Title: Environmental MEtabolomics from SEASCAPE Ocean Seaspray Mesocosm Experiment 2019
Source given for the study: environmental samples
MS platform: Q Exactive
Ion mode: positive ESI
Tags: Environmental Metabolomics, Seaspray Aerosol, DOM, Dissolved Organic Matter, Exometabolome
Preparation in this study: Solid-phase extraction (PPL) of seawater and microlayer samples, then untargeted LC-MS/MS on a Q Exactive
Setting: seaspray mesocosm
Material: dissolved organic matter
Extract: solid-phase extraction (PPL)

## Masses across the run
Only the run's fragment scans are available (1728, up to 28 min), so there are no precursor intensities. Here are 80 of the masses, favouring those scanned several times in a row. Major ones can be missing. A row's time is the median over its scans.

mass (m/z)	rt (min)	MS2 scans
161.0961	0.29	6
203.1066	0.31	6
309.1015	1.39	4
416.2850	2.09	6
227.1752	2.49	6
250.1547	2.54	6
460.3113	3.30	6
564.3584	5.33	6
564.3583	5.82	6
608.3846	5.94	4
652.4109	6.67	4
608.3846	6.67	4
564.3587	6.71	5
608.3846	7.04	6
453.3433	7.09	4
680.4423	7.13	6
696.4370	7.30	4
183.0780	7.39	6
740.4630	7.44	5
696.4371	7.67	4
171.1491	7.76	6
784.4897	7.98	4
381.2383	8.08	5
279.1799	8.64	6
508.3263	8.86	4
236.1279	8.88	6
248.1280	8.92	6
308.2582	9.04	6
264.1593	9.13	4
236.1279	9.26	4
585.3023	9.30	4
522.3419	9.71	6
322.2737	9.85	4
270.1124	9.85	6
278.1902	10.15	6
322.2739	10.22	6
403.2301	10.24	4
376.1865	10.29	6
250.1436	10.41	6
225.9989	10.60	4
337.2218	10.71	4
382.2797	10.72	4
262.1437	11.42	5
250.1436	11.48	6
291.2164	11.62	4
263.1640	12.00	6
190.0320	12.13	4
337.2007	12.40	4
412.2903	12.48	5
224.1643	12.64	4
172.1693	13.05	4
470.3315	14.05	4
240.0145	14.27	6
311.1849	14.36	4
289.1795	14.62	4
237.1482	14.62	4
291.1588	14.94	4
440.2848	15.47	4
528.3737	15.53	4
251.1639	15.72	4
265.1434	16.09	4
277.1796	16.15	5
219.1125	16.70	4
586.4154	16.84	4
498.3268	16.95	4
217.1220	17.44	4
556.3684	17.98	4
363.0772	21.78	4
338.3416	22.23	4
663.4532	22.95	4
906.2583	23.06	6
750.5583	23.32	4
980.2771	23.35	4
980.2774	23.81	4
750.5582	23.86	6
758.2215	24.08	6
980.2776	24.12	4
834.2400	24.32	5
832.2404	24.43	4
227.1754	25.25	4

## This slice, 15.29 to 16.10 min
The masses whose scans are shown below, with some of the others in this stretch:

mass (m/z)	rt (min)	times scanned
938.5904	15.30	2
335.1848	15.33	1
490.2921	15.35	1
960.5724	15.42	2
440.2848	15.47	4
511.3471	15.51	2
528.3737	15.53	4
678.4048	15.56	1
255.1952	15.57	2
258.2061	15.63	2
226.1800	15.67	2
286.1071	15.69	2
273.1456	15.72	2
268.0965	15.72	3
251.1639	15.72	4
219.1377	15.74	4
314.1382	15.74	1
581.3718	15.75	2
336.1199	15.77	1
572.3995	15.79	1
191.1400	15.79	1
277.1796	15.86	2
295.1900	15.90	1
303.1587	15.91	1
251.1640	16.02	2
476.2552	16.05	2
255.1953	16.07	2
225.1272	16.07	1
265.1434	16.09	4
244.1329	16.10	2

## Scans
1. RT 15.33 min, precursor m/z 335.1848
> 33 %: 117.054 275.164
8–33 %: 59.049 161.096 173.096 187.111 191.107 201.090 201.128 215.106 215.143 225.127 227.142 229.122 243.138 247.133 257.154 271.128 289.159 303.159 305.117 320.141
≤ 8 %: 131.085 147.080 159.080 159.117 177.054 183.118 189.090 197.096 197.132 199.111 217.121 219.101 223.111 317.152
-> Composition C19H27O5+; not identified further.

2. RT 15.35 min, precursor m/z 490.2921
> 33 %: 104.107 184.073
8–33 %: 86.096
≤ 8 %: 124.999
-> Assigned product ions: 184.073 C5H15NO4P+, 104.107 C5H14NO+, 86.096 C5H12N+. [M+H]+ of LPC 16:3, C24H44NO7P (rule-based lipid annotation). Double-bond position and branching are not determined.

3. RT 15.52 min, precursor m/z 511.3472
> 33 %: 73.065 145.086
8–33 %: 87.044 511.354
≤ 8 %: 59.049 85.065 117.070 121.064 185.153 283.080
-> Best ion formula, uncertain: C25H51O10+. Another ion of the same compound would help confirm this.

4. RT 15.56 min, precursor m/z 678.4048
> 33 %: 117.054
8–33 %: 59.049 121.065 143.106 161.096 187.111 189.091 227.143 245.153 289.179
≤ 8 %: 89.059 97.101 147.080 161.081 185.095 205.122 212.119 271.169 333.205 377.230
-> Assigned ions: 161.096 C11H13O+, 117.054 C5H9O3+. Likely formula C33H56O13 ([M+NH4]+, ion C33H60NO13+). Class: Benzene and substituted derivatives.

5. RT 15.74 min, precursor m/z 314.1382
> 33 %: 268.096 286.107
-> Precursor loses C2H4 to 286.107, C2H6O to 268.096. Likely Coumarin 314, CCOC(=O)c1cc2cc3c4c(c2oc1=O)CCCN4CCC3 (C18H19NO4, [M+H]+). Class: Coumarins and derivatives.
Possible structures for C18H19NO4 [M+H]+ (probability): Coumarin 314, CCOC(=O)c1cc2cc3c4c(c2oc1=O)CCCN4CCC3: 87%; something else: 13%

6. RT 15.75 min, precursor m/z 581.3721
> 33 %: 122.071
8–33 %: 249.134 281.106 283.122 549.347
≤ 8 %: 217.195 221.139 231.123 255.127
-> Precursor loses CH4O to 549.347. Low-mass fragments fit 122.071 C6H8N3+. Candidate ion formulas, none certain: C30H53N4O5S+ 0.21. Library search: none.

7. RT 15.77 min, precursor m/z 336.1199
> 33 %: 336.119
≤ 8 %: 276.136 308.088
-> Elutes with scan 5, and the two masses fit one molecule, C18H19NO4, as [M+H]+ there and [M+Na]+ here. Precursor loses C2H4 to 308.088. Likely Coumarin 314, CCOC(=O)c1cc2cc3c4c(c2oc1=O)CCCN4CCC3 (C18H19NO4, [M+Na]+). Another ion of the same compound would help confirm this.

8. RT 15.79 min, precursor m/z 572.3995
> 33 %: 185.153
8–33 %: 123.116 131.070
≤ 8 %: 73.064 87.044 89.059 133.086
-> Fragments: 185.153 C11H21O2+, 133.086 C6H13O3+, 131.070 C6H11O3+, 123.116 C9H15+, 89.059 C4H9O2+, 73.064 C4H9O+. Tentatively CCCCCCCCC(=O)OCCOCCOCCOCCOCCOCCOCCOCCOCCO (C27H54O11, [M+NH4]+). Class: Fatty Acyls.
Possible structures for C27H54O11 [M+NH4]+ (probability): CCCCCCCCC(=O)OCCOCCOCCOCCOCCOCCOCCOCCOCCO: 61%; something else: 39%

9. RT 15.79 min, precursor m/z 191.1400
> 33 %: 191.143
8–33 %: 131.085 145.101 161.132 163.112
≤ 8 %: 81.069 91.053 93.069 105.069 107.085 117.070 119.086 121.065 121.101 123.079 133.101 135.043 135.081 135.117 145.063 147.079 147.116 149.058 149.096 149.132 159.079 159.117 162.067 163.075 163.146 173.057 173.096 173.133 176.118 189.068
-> Low-mass fragments fit 145.101 C11H13+, 135.117 C10H15+, 131.085 C10H11+, 121.101 C9H13+, 119.086 C9H11+. No confident formula. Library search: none.

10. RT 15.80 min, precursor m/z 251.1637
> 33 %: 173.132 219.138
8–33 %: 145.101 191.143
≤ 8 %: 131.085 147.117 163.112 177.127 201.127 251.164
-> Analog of Methyl jasmonate (CCC=CCC1C(=O)CCC1CC(=O)OC); mass difference +26.0157, +C2H2. Ion C15H23O3+, neutral C15H22O3. The link is tentative.

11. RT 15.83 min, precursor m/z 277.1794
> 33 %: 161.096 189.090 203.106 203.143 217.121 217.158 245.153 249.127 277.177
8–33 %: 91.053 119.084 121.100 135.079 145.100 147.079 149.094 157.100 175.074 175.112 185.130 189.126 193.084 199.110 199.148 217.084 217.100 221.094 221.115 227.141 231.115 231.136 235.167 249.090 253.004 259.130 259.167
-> Precursor loses H2O to 259.167, CH4O to 245.153, C2H4O2 to 217.158. Assigned product ions: 245.153 C16H21O2+, 203.106 C13H15O2+. Composition C17H25O3+; not identified further.

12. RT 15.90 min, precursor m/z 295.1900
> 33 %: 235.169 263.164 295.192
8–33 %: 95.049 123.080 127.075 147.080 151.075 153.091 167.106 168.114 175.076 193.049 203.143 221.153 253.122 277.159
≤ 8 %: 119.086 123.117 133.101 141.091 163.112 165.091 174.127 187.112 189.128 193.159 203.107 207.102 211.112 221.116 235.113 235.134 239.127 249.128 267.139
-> Precursor loses CH4O to 263.164, C4H8 to 239.127, C2H4O2 to 235.169. Candidate ion formulas, none certain: C17H27O4+ 0.81. Top candidate: [M+H]+ of C17H26O4. Under C17H27O4+: fragment formulas: 263.164 C16H23O3+, 235.169 C15H23O2+, 95.049 C6H7O+. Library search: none.

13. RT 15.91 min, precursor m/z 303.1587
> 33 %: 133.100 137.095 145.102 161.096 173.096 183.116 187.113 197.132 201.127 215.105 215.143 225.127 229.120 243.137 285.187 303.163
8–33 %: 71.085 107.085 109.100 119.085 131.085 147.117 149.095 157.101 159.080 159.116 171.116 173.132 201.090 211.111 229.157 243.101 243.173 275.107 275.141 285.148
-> Composition C18H23O4+; not identified further.

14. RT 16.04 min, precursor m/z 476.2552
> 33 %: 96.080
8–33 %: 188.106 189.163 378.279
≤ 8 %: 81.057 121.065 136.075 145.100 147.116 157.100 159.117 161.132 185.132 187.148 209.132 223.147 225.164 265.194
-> Precursor loses H3PO4 to 378.279. Low-mass fragments fit 136.075 C8H10NO+, 96.080 C6H10N+. Candidate ion formulas, none certain: C26H39NO5P+ 0.26. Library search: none.

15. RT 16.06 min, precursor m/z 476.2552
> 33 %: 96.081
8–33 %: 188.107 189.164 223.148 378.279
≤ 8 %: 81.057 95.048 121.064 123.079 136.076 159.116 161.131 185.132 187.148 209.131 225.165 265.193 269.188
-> Low-mass fragments fit 136.076 C8H10NO+, 96.081 C6H10N+. No confident formula. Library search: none.

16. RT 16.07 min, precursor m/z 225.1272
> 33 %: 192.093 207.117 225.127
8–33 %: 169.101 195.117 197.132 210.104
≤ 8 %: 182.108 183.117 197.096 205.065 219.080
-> Composition C16H17O+; not identified further.

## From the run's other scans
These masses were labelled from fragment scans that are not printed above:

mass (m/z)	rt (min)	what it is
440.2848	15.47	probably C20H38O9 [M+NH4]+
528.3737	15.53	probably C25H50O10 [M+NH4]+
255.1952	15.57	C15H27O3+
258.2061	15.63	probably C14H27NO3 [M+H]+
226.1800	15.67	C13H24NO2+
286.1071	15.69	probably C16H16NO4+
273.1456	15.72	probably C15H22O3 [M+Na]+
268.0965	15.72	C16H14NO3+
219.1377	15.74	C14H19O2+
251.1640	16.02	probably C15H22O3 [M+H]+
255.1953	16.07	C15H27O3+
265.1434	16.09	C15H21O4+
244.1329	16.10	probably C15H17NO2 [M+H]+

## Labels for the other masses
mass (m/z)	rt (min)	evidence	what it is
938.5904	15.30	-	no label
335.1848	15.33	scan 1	C19H27O5+
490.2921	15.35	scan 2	LPC 16:3, C24H44NO7P [M+H]+
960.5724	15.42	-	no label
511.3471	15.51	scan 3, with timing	probably [M+H]+ of the molecule that gives 528.3737 (C25H50O10)
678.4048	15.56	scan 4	probably C33H56O13 [M+NH4]+
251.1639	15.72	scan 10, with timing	probably [M+H]+ of the molecule that gives 273.1456 (C15H22O3)
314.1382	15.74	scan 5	likely Coumarin 314, C18H19NO4 [M+H]+, usually a lab contaminant
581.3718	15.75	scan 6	no label
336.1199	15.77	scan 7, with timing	probably [M+Na]+ of the molecule that gives 314.1382 (likely Coumarin 314), usually a lab contaminant
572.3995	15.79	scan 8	tentatively CCCCCCCCC(=O)OCCOCCOCCOCCOCCOCCOCCOCCOCCO, C27H54O11 [M+NH4]+, usually a lab contaminant
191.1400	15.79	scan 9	no label
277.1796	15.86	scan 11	probably C17H25O3+
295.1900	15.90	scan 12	no label
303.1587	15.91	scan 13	C18H23O4+
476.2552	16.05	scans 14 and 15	no label
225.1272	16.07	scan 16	C16H17O+

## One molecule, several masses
- At 15.53 min, 2 masses probably come from one molecule, C25H50O10: 528.3737 [M+NH4]+ and 511.3471 [M+H]+.
- At 15.72 min, 2 masses probably come from one molecule, C15H22O3: 273.1456 [M+Na]+ and 251.1639 [M+H]+.
- At 15.74 min, 2 masses probably come from one molecule, likely Coumarin 314 (C18H19NO4), usually a lab contaminant: 314.1382 [M+H]+ and 336.1199 [M+Na]+.